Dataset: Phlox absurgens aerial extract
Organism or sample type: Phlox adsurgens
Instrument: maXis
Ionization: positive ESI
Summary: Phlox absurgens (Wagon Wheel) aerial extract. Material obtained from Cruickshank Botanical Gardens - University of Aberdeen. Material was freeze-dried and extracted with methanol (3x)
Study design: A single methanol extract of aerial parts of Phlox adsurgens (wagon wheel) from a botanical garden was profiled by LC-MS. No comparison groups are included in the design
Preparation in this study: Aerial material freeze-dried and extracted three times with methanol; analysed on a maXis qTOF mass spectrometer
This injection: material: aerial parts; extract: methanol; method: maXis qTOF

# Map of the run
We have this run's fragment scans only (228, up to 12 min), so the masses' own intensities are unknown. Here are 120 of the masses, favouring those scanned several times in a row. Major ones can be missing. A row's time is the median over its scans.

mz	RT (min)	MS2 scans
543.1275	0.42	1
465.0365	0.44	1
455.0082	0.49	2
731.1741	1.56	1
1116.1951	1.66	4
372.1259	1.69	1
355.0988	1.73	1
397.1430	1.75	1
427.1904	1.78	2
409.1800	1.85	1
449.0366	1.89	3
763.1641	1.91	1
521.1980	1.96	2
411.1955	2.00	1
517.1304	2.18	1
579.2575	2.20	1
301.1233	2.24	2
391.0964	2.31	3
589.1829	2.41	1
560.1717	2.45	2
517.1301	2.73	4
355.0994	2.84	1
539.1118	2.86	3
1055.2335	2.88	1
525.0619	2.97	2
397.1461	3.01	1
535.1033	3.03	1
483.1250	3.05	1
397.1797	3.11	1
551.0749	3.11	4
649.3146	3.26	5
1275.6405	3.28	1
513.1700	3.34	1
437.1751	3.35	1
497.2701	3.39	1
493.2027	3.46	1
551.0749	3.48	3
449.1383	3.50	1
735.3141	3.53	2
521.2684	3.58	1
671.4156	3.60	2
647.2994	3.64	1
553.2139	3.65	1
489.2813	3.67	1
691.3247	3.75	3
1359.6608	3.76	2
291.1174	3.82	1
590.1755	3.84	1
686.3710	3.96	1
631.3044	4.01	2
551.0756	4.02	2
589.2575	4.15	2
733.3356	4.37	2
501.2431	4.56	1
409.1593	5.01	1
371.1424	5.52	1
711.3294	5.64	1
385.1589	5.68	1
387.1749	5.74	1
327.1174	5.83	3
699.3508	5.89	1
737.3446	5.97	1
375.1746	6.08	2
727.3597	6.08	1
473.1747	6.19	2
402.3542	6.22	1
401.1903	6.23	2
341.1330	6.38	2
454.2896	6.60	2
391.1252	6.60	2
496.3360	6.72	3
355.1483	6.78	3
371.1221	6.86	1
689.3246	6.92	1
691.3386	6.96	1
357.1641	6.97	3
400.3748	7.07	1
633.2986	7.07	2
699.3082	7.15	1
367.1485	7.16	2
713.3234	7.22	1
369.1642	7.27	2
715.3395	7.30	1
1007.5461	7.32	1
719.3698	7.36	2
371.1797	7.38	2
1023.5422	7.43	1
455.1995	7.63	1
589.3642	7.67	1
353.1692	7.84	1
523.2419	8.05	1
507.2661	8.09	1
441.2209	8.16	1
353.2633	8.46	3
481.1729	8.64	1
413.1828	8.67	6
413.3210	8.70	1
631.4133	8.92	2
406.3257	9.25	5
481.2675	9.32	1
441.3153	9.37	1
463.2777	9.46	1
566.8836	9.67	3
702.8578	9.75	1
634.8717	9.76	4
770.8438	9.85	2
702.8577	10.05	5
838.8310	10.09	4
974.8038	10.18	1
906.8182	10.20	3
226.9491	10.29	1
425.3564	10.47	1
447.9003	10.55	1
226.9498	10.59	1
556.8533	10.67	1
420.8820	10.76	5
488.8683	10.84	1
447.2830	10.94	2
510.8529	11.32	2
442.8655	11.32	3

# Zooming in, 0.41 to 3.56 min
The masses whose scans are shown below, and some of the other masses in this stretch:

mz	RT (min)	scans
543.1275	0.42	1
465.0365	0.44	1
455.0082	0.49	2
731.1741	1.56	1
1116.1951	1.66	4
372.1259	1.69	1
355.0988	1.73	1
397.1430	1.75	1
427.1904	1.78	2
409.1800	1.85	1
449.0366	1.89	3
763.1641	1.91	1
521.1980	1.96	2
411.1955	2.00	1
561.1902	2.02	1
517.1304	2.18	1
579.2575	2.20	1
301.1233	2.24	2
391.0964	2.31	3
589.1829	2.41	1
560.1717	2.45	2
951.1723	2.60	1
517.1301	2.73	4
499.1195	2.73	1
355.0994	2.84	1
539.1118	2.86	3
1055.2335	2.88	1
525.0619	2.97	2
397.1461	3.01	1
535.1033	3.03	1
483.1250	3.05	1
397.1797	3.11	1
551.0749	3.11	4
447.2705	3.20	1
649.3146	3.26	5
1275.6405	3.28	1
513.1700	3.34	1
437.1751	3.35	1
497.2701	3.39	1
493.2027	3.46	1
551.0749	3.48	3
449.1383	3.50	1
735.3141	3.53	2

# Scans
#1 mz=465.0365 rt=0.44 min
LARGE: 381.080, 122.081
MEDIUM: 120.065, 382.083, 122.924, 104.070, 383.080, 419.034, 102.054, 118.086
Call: By mass alone: 122.081 C4H12NO3+, 120.065 C4H10NO3+, 118.086 C5H12NO2+, 104.070 C4H10NO2+.

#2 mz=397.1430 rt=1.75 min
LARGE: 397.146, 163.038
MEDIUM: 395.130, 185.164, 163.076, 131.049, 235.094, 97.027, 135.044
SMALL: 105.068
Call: Losses from the precursor: C6H10O5 to 235.094.

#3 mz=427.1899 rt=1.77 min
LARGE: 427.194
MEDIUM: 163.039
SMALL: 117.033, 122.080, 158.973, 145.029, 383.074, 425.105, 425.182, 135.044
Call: By mass alone: 122.080 C4H12NO3+.

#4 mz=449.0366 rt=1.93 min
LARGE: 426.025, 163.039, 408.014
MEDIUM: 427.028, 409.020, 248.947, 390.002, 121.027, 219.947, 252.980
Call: Not annotated.

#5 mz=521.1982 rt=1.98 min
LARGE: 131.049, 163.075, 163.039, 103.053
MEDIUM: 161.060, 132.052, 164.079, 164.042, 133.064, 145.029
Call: Composition C26H33O11+; not identified further. (p = 1.00).
Peak formulas, by exact mass:
  163.075: C10H11O2+
  163.039: C9H7O3+
  161.060: C10H9O2+
  145.029: C9H5O2+
  133.064: C9H9O+
  131.049: C9H7O+
  103.053: C8H7+

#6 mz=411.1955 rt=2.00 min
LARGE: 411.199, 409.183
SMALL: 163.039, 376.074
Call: Ion formula probably C19H32NaO8+.

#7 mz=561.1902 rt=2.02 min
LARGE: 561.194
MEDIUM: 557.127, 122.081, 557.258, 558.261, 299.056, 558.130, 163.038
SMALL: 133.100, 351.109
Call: By mass alone: 122.081 C4H12NO3+.

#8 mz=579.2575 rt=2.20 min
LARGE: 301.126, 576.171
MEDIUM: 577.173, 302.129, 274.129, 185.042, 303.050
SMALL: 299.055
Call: Ion C24H44NaO14+, likely [2M+Na]+ of C12H22O7; structure open. Another ion of the same compound would help confirm this. (p = 0.92).
Peak formulas, by exact mass:
  303.050: C15H11O7+
  301.126: C12H22NaO7+
  185.042: C6H10NaO5+

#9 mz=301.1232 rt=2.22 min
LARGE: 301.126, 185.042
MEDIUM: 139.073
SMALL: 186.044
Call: Elutes with scan 8, and together they fit one molecule, C12H22O7, as [2M+Na]+ there and [M+Na]+ here. The ion is then C12H22NaO7+.
Peak formulas, by exact mass:
  301.126: C12H22NaO7+ (precursor)
  185.042: C6H10NaO5+
  139.073: C6H12NaO2+

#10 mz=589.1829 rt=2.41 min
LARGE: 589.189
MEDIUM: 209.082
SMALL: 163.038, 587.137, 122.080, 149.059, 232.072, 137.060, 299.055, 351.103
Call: By mass alone: 137.060 C8H9O2+, 122.080 C4H12NO3+.

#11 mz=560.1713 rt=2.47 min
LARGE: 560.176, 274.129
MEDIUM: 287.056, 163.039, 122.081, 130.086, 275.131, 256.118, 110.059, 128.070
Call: Ion C27H30NO12+, likely [M+H]+ of C27H29NO12; structure open. A better scan would help confirm this. (p = 0.75).
Peak formulas, by exact mass:
  560.176: C27H30NO12+ (precursor)
  256.118: C12H18NO5+
  163.039: C9H7O3+
  130.086: C6H12NO2+
  128.070: C6H10NO2+
  122.081: C4H12NO3+

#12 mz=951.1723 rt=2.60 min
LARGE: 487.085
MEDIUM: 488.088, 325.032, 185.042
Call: Composition C42H40NaO24+; not identified further. (p = 0.98). Likely class: Flavonoids.
Peak formulas, by exact mass:
  325.032: C15H10NaO7+
  185.042: C6H10NaO5+

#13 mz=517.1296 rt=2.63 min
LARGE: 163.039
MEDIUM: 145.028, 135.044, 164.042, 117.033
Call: Isochlorogenic acid A, O=C(C=Cc1ccc(O)c(O)c1)OC1CC(O)(C(=O)O)CC(OC(=O)C=Cc2ccc(O)c(O)c2)C1O or a close isomer (C25H24O12, [M+H]+). (p = 0.94). Likely class: Organooxygen compounds.
Peak formulas, by exact mass:
  163.039: C9H7O3+
  145.028: C9H5O2+
  135.044: C8H7O2+
  117.033: C8H5O+
Ranked candidates for C25H24O12 [M+H]+:
  0.34 Isochlorogenic acid A, O=C(C=Cc1ccc(O)c(O)c1)OC1CC(O)(C(=O)O)CC(OC(=O)C=Cc2ccc(O)c(O)c2)C1O
  0.17 3,4-di-O-caffeoylquinic acid, O=C(C=Cc1ccc(O)c(O)c1)OC1CC(O)(C(=O)O)CC(O)C1OC(=O)C=Cc1ccc(O)c(O)c1
  0.13 Cynarin, O=C(C=Cc1ccc(O)c(O)c1)OC1CC(OC(=O)C=Cc2ccc(O)c(O)c2)(C(=O)O)CC(O)C1O
  0.06 1,4-Dicaffeoylquinic acid, O=C(C=Cc1ccc(O)c(O)c1)OC1C(O)CC(OC(=O)C=Cc2ccc(O)c(O)c2)(C(=O)O)CC1O
  0.30 not listed

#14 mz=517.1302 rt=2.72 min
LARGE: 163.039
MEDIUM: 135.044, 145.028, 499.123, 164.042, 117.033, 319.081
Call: [M+H]+, C25H24O12, O=C(C=Cc1ccc(O)c(O)c1)OC1CC(O)(C(=O)O)CC(OC(=O)C=Cc2ccc(O)c(O)c2)C1O, Isochlorogenic acid A [level 2] The isomer 3,4-di-O-caffeoylquinic acid (O=C(C=Cc1ccc(O)c(O)c1)OC1CC(O)(C(=O)O)CC(O)C1OC(=O)C=Cc1ccc(O)c(O)c1) fits about as well.
Peak formulas, by exact mass:
  499.123: C25H23O11+ loss of H2O
  319.081: C16H15O7+
  163.039: C9H7O3+
  145.028: C9H5O2+
  135.044: C8H7O2+
  117.033: C8H5O+

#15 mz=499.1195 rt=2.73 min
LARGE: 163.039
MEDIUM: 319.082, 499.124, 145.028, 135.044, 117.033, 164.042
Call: Elutes with scan 13, and the two masses fit one molecule, C25H24O12, as [M+H]+ there and [M+H-H2O]+ here. [M+H-H2O]+ of Isochlorogenic acid A (C25H24O12); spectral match. Oc1ccc(C=CC(=O)OC2CC(O)(C(=O)O)CC(OC(=O)C=Cc3ccc(O)c(O)c3)C2O)cc1O The isomer Cynarin (O=C(C=Cc1ccc(O)c(O)c1)OC1CC(OC(=O)C=Cc2ccc(O)c(O)c2)(C(=O)O)CC(O)C1O) fits about as well.
Peak formulas, by exact mass:
  499.124: C25H23O11+ (precursor)
  319.082: C16H15O7+
  163.039: C9H7O3+
  145.028: C9H5O2+
  135.044: C8H7O2+
  117.033: C8H5O+

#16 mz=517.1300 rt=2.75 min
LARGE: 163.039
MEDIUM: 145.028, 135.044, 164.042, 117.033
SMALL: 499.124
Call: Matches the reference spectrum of Isochlorogenic acid A. Formula C25H24O12, ion [M+H]+, structure O=C(C=Cc1ccc(O)c(O)c1)OC1CC(O)(C(=O)O)CC(OC(=O)C=Cc2ccc(O)c(O)c2)C1O. Alternative with the same formula: 3,4-di-O-caffeoylquinic acid (O=C(C=Cc1ccc(O)c(O)c1)OC1CC(O)(C(=O)O)CC(O)C1OC(=O)C=Cc1ccc(O)c(O)c1).
Peak formulas, by exact mass:
  499.124: C25H23O11+ loss of H2O
  163.039: C9H7O3+
  145.028: C9H5O2+
  135.044: C8H7O2+
  117.033: C8H5O+

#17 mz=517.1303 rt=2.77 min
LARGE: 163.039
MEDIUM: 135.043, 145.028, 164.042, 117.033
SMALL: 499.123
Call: C25H24O12, seen as [M+H]+. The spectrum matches Isochlorogenic acid A, O=C(C=Cc1ccc(O)c(O)c1)OC1CC(O)(C(=O)O)CC(OC(=O)C=Cc2ccc(O)c(O)c2)C1O (MSI level 2). The isomer 3,4-di-O-caffeoylquinic acid (O=C(C=Cc1ccc(O)c(O)c1)OC1CC(O)(C(=O)O)CC(O)C1OC(=O)C=Cc1ccc(O)c(O)c1) fits about as well.
Peak formulas, by exact mass:
  499.123: C25H23O11+ loss of H2O
  163.039: C9H7O3+
  145.028: C9H5O2+
  135.043: C8H7O2+
  117.033: C8H5O+

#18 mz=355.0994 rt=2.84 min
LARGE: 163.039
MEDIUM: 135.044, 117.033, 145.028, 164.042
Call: C16H18O9, seen as [M+H]+. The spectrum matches Chlorogenic Acid, O=C(C=Cc1ccc(O)c(O)c1)OC1CC(O)(C(=O)O)CC(O)C1O (MSI level 2). Could also be Cryptochlorogenic acid (O=C(C=Cc1ccc(O)c(O)c1)OC1C(O)CC(O)(C(=O)O)CC1O).
Peak formulas, by exact mass:
  163.039: C9H7O3+
  145.028: C9H5O2+
  135.044: C8H7O2+
  117.033: C8H5O+

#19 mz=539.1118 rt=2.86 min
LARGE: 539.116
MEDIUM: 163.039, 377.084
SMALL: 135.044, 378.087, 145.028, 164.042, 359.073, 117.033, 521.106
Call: Composition C25H24NaO12+; not identified further. (p = 1.00).
Peak formulas, by exact mass:
  539.116: C25H24NaO12+ (precursor)
  359.073: C16H16NaO8+
  163.039: C9H7O3+
  145.028: C9H5O2+
  135.044: C8H7O2+
  117.033: C8H5O+

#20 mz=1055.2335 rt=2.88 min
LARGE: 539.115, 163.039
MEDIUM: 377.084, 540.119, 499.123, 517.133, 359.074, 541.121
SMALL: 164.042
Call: Composition C50H48NaO24+; not identified further. Some main peaks are unassigned, so the spectrum may be mixed.

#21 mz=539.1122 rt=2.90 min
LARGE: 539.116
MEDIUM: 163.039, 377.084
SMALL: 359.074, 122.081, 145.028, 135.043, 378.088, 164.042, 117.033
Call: Composition C25H24NaO12+; not identified further. (p = 1.00).
Peak formulas, by exact mass:
  539.116: C25H24NaO12+ (precursor)
  359.074: C16H16NaO8+
  163.039: C9H7O3+
  145.028: C9H5O2+
  135.043: C8H7O2+
  117.033: C8H5O+

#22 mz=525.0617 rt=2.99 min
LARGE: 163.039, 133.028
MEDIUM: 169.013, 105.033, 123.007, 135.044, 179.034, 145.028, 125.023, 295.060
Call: By mass alone: 125.023 C6H5O3+.

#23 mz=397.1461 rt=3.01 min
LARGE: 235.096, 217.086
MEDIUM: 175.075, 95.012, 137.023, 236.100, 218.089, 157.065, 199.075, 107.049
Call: Ion C19H25O9+, likely [M+H]+ of C19H24O9; structure open. (p = 0.99). Likely class: Organooxygen compounds.
Peak formulas, by exact mass:
  235.096: C13H15O4+
  217.086: C13H13O3+
  199.075: C13H11O2+
  175.075: C11H11O2+
  157.065: C11H9O+
  137.023: C7H5O3+
  107.049: C7H7O+
  95.012: C5H3O2+
Ranked candidates for C19H24O9 [M+H]+:
  0.10 C=C(CO)C1Oc2ccc(C(C)=O)cc2C1OC1OC(CO)C(O)C(O)C1O
  0.07 C=C(COC1OC(CO)C(O)C(O)C1O)C1Oc2ccc(C(C)=O)cc2C1O
  0.83 not listed

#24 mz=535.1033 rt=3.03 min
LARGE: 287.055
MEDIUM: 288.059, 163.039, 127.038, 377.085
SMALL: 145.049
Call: Tentatively UNII-Y21Y84KXUM, O=C(O)CC(=O)OCC1OC(Oc2c(-c3ccc(O)cc3)oc3cc(O)cc(O)c3c2=O)C(O)C(O)C1O or a related isomer (C24H22O14, [M+H]+). (p = 0.67).
Peak formulas, by exact mass:
  377.085: C18H17O9+
  287.055: C15H11O6+
  163.039: C9H7O3+
  145.049: C6H9O4+
  127.038: C6H7O3+

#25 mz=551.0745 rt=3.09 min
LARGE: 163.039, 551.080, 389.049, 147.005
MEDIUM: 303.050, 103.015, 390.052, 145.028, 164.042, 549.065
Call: [M+Na]+ of C25H20O13; best candidate, uncertain: O=C(C=Cc1ccc(O)c(O)c1)OC1C=C(C(=O)O)OC(C(=O)O)C1OC(=O)C=Cc1ccc(O)c(O)c1. (p = 0.54).
Peak formulas, by exact mass:
  551.080: C25H20NaO13+ (precursor)
  389.049: C18H13O10+
  303.050: C15H11O7+
  163.039: C9H7O3+
  147.005: C6H4NaO3+
  145.028: C9H5O2+
  103.015: C5H4NaO+
Ranked candidates for C25H20O13 [M+Na]+:
  0.54 O=C(C=Cc1ccc(O)c(O)c1)OC1C=C(C(=O)O)OC(C(=O)O)C1OC(=O)C=Cc1ccc(O)c(O)c1
  0.46 not listed

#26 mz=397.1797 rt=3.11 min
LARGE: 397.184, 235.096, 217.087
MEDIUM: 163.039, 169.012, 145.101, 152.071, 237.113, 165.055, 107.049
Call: By mass alone: 145.101 C11H13+, 107.049 C7H7O+.

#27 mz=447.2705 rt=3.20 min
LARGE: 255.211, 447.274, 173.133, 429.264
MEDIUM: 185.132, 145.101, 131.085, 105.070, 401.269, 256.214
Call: Composition C26H39O6+; not identified further. (p = 0.98).
Peak formulas, by exact mass:
  447.274: C26H39O6+ (precursor)
  429.264: C26H37O5+ loss of H2O
  401.269: C25H37O4+ loss of CH2O2
  185.132: C14H17+
  173.133: C13H17+
  145.101: C11H13+
  131.085: C10H11+
  105.070: C8H9+

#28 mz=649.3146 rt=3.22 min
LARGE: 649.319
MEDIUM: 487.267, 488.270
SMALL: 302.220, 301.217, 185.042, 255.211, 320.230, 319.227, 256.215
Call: Ion C32H50NaO12+, likely [M+Na]+ of C32H50O12; structure open. (p = 0.91).
Peak formulas, by exact mass:
  649.319: C32H50NaO12+ (precursor)
  255.211: C19H27+
  185.042: C6H10NaO5+
Ranked candidates for C32H50O12 [M+Na]+:
  0.15 C=C1C2CCC3C4(C)CCCC(C)(C(=O)OC5OC(CO)C(O)C(O)C5O)C4CCC3(C2)C1OC1OC(C)C(O)C(O)C1O
  0.08 C=C1CC23CCC4C(C)(C(=O)OC5OC(CO)C(O)C(O)C5O)CCCC4(C)C2CC(OC2OC(C)C(O)C(O)C2O)C1C3 (in silico)
  0.06 C=C1CC23CCC4C(C)(C(=O)OC5OC(CO)C(O)C(O)C5O)CCCC4(C)C2CCC1(OC1CC(O)C(O)C(CO)O1)C3
  0.04 C=C1CC23CCC4C(C)(C(=O)OC5OC(CO)C(O)C(O)C5O)CCCC4(C)C2CCC1(OC1OC(CO)CC(O)C1O)C3
  0.67 not listed

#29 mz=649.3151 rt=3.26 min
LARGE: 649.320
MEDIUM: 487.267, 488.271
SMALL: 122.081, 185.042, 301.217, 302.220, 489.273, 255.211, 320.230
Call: Ion C32H50NaO12+, likely [M+Na]+ of C32H50O12; structure open. (p = 0.91). Likely class: Prenol lipids.
Peak formulas, by exact mass:
  649.320: C32H50NaO12+ (precursor)
  255.211: C19H27+
  185.042: C6H10NaO5+
Ranked candidates for C32H50O12 [M+Na]+:
  0.15 C=C1C2CCC3C4(C)CCCC(C)(C(=O)OC5OC(CO)C(O)C(O)C5O)C4CCC3(C2)C1OC1OC(C)C(O)C(O)C1O
  0.08 C=C1CC23CCC4C(C)(C(=O)OC5OC(CO)C(O)C(O)C5O)CCCC4(C)C2CC(OC2OC(C)C(O)C(O)C2O)C1C3 (in silico)
  0.06 C=C1CC23CCC4C(C)(C(=O)OC5OC(CO)C(O)C(O)C5O)CCCC4(C)C2CCC1(OC1CC(O)C(O)C(CO)O1)C3
  0.04 C=C1CC23CCC4C(C)(C(=O)OC5OC(CO)C(O)C(O)C5O)CCCC4(C)C2CCC1(OC1OC(CO)CC(O)C1O)C3
  0.67 not listed

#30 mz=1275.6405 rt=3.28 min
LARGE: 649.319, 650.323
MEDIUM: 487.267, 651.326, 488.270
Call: Elutes with scan 28, and the two masses fit one molecule, C32H50O12, as [M+Na]+ there and [2M+Na]+ here. That would make the ion C64H100NaO24+.

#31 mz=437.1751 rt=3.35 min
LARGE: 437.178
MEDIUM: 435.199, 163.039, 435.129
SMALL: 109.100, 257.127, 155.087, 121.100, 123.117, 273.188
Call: Unassigned.

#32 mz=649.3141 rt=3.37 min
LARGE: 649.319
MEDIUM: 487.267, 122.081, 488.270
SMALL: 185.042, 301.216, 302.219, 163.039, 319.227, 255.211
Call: Ion C32H50NaO12+, likely [M+Na]+ of C32H50O12; structure open. (p = 0.91).
Peak formulas, by exact mass:
  649.319: C32H50NaO12+ (precursor)
  319.227: C20H31O3+
  301.216: C20H29O2+
  255.211: C19H27+
  185.042: C6H10NaO5+
  163.039: C9H7O3+
Ranked candidates for C32H50O12 [M+Na]+:
  0.15 C=C1C2CCC3C4(C)CCCC(C)(C(=O)OC5OC(CO)C(O)C(O)C5O)C4CCC3(C2)C1OC1OC(C)C(O)C(O)C1O
  0.08 C=C1CC23CCC4C(C)(C(=O)OC5OC(CO)C(O)C(O)C5O)CCCC4(C)C2CC(OC2OC(C)C(O)C(O)C2O)C1C3 (in silico)
  0.06 C=C1CC23CCC4C(C)(C(=O)OC5OC(CO)C(O)C(O)C5O)CCCC4(C)C2CCC1(OC1CC(O)C(O)C(CO)O1)C3
  0.04 C=C1CC23CCC4C(C)(C(=O)OC5OC(CO)C(O)C(O)C5O)CCCC4(C)C2CCC1(OC1OC(CO)CC(O)C1O)C3
  0.67 not listed

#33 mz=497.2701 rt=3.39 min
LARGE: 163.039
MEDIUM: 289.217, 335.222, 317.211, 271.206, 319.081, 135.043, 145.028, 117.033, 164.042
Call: Ion formula probably C26H41O9+. (p = 0.83).
Peak formulas, by exact mass:
  317.211: C20H29O3+
  271.206: C19H27O+
  163.039: C9H7O3+
  145.028: C9H5O2+
  135.043: C8H7O2+
  117.033: C8H5O+

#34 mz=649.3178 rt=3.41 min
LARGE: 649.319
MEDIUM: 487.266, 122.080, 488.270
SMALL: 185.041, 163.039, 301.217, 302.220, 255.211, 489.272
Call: Ion C32H50NaO12+, likely [M+Na]+ of C32H50O12; structure open. (p = 0.91).
Peak formulas, by exact mass:
  649.319: C32H50NaO12+ (precursor)
  487.266: C26H40NaO7+
  185.041: C6H10NaO5+
  163.039: C9H7O3+
Ranked candidates for C32H50O12 [M+Na]+:
  0.15 C=C1C2CCC3C4(C)CCCC(C)(C(=O)OC5OC(CO)C(O)C(O)C5O)C4CCC3(C2)C1OC1OC(C)C(O)C(O)C1O
  0.08 C=C1CC23CCC4C(C)(C(=O)OC5OC(CO)C(O)C(O)C5O)CCCC4(C)C2CC(OC2OC(C)C(O)C(O)C2O)C1C3 (in silico)
  0.06 C=C1CC23CCC4C(C)(C(=O)OC5OC(CO)C(O)C(O)C5O)CCCC4(C)C2CCC1(OC1CC(O)C(O)C(CO)O1)C3
  0.04 C=C1CC23CCC4C(C)(C(=O)OC5OC(CO)C(O)C(O)C5O)CCCC4(C)C2CCC1(OC1OC(CO)CC(O)C1O)C3
  0.67 not listed

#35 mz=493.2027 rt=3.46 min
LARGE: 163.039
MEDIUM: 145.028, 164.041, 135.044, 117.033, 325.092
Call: Ion C25H33O10+, likely [M+H]+ of C25H32O10; structure open. (p = 0.96).
Peak formulas, by exact mass:
  163.039: C9H7O3+
  145.028: C9H5O2+
  135.044: C8H7O2+
  117.033: C8H5O+
Ranked candidates:
  0.25 CC(C)=CC(=O)C=C(C)CCOC1OC(COC(=O)C=Cc2ccc(O)c(O)c2)C(O)C(O)C1O as [M+H]+
  0.05 CC1=CC(=O)CC(C)(C)C1COC1OC(COC(=O)C=Cc2ccc(O)c(O)c2)C(O)C(O)C1O as [M+H]+ (in silico)
  0.04 CC(C)C1CC2OC2(C)C(O)C1OC1OC(COC(=O)C=Cc2ccc(O)c(O)c2)C(O)C(O)C1O as [M+H-H2O]+
  0.66 not listed

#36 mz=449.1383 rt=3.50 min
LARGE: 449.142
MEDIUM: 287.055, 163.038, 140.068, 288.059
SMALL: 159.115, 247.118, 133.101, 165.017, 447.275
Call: Ion formula probably C20H26NaO10+.

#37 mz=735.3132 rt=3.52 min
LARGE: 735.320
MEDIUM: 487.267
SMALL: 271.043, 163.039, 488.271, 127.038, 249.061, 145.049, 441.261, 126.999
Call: Ion C35H52NaO15+, likely [M+Na]+ of C35H52O15; structure open. (p = 0.76).
Peak formulas, by exact mass:
  735.320: C35H52NaO15+ (precursor)
  271.043: C9H12NaO8+
  163.039: C9H7O3+
  145.049: C6H9O4+
  127.038: C6H7O3+
  126.999: C3H4NaO4+

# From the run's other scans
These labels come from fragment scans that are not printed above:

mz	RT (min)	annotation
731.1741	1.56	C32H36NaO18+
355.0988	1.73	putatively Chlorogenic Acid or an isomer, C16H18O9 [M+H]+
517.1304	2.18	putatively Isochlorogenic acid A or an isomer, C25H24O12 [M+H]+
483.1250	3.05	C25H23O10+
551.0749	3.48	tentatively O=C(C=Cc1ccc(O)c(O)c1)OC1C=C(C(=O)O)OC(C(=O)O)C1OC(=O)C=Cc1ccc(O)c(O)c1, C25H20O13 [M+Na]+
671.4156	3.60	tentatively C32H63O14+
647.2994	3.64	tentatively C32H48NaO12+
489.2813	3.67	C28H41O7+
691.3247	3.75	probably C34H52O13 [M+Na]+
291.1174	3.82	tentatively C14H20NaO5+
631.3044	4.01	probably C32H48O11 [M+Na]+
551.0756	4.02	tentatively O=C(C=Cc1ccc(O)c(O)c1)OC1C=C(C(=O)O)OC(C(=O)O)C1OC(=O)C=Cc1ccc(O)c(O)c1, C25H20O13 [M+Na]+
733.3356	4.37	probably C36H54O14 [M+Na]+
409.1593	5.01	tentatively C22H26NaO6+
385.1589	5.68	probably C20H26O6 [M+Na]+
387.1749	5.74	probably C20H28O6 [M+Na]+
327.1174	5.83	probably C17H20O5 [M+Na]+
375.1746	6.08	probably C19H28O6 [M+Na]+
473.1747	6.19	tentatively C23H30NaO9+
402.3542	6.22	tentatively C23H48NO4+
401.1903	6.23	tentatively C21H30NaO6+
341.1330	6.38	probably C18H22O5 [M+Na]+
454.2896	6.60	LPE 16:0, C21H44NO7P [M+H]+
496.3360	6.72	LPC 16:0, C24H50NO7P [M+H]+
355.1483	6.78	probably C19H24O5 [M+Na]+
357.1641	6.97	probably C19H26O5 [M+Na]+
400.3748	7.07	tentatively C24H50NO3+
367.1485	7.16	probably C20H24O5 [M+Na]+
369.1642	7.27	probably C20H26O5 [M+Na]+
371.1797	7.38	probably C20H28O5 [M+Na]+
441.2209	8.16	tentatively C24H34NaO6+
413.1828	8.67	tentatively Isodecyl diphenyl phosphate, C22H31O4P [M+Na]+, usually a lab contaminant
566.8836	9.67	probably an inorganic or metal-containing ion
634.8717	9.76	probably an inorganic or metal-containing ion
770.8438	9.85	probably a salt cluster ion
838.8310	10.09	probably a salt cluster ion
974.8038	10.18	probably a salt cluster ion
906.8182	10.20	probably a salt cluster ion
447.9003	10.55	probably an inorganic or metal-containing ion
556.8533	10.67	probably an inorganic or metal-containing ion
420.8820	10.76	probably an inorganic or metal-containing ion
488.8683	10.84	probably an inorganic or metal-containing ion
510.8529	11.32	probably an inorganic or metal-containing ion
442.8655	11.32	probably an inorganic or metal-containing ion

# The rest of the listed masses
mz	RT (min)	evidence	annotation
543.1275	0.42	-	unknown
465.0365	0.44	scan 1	unknown
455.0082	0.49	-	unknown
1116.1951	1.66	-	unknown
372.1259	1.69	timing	probably [M+NH4]+ of the molecule that gives 355.0988 (putatively Chlorogenic Acid or an isomer)
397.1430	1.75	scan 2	unknown
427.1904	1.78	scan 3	unknown
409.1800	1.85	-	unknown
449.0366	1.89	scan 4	unknown
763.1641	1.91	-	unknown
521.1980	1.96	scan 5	C26H33O11+
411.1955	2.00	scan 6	tentatively C19H32NaO8+
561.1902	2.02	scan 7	unknown
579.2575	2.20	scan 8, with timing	probably [2M+Na]+ of the molecule that gives 301.1233 (C12H22O7)
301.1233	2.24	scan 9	probably C12H22O7 [M+Na]+
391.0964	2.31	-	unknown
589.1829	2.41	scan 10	unknown
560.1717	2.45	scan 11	probably C27H29NO12 [M+H]+
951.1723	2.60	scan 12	C42H40NaO24+
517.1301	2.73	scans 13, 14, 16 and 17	Isochlorogenic acid A or an isomer, C25H24O12 [M+H]+
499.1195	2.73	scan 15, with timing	probably [M+H-H2O]+ of the molecule that gives 517.1301 (Isochlorogenic acid A or an isomer)
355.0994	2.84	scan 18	putatively Chlorogenic Acid or an isomer, C16H18O9 [M+H]+
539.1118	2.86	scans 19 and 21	C25H24NaO12+
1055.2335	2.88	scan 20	probably C50H48NaO24+ (the spectrum may be mixed)
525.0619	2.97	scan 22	unknown
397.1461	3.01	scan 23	probably C19H24O9 [M+H]+
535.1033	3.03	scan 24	tentatively UNII-Y21Y84KXUM or an isomer, C24H22O14 [M+H]+
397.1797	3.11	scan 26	unknown
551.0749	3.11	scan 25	tentatively O=C(C=Cc1ccc(O)c(O)c1)OC1C=C(C(=O)O)OC(C(=O)O)C1OC(=O)C=Cc1ccc(O)c(O)c1, C25H20O13 [M+Na]+
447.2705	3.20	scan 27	C26H39O6+
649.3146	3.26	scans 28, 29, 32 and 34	probably C32H50O12 [M+Na]+
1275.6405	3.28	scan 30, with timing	probably [2M+Na]+ of the molecule that gives 649.3146 (C32H50O12)
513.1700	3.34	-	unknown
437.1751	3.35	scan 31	unknown
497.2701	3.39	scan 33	tentatively C26H41O9+
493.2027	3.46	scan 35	probably C25H32O10 [M+H]+
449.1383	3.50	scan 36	tentatively C20H26NaO10+
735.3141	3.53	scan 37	probably C35H52O15 [M+Na]+
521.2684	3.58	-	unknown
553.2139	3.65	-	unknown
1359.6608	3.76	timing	probably [2M+Na]+ of the molecule that gives 691.3247 (C34H52O13)
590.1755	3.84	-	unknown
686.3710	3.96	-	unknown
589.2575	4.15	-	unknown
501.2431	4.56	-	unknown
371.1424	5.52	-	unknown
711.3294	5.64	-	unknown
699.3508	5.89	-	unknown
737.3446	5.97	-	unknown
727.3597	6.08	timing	probably [2M+Na]+ of the molecule that gives 375.1746 (C19H28O6)
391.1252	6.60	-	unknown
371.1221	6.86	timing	probably [M+K]+ of the molecule that gives 355.1483 (C19H24O5)
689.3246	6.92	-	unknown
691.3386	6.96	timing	probably [2M+Na]+ of the molecule that gives 357.1641 (C19H26O5)
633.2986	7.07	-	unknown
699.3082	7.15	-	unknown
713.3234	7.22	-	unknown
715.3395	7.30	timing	probably [2M+Na]+ of the molecule that gives 369.1642 (C20H26O5)
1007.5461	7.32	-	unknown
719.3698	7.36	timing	probably [2M+Na]+ of the molecule that gives 371.1797 (C20H28O5)
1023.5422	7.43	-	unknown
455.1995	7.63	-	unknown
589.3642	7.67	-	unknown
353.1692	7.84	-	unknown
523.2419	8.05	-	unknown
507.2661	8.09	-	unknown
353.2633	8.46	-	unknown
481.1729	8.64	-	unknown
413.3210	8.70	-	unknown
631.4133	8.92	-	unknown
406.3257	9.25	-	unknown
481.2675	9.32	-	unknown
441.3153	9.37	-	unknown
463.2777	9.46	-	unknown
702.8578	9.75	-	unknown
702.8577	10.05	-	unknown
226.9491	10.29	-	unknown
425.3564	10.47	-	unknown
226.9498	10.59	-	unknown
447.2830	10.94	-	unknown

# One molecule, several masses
- At 1.73 min, 2 masses probably come from one molecule, putatively Chlorogenic Acid or an isomer (C16H18O9): 355.0988 [M+H]+ and 372.1259 [M+NH4]+.
- At 2.24 min, 2 masses probably come from one molecule, C12H22O7: 301.1233 [M+Na]+ and 579.2575 [2M+Na]+.
- At 2.73 min, 2 masses probably come from one molecule, Isochlorogenic acid A or an isomer (C25H24O12): 517.1301 [M+H]+ and 499.1195 [M+H-H2O]+.
- At 3.26 min, 2 masses probably come from one molecule, C32H50O12: 649.3146 [M+Na]+ and 1275.6405 [2M+Na]+.
- At 3.75 min, 2 masses probably come from one molecule, C34H52O13: 691.3247 [M+Na]+ and 1359.6608 [2M+Na]+.
- At 6.08 min, 2 masses probably come from one molecule, C19H28O6: 375.1746 [M+Na]+ and 727.3597 [2M+Na]+.
- At 6.78 min, 2 masses probably come from one molecule, C19H24O5: 355.1483 [M+Na]+ and 371.1221 [M+K]+.
- At 6.97 min, 2 masses probably come from one molecule, C19H26O5: 357.1641 [M+Na]+ and 691.3386 [2M+Na]+.
- At 7.27 min, 2 masses probably come from one molecule, C20H26O5: 369.1642 [M+Na]+ and 715.3395 [2M+Na]+.
- At 7.38 min, 2 masses probably come from one molecule, C20H28O5: 371.1797 [M+Na]+ and 719.3698 [2M+Na]+.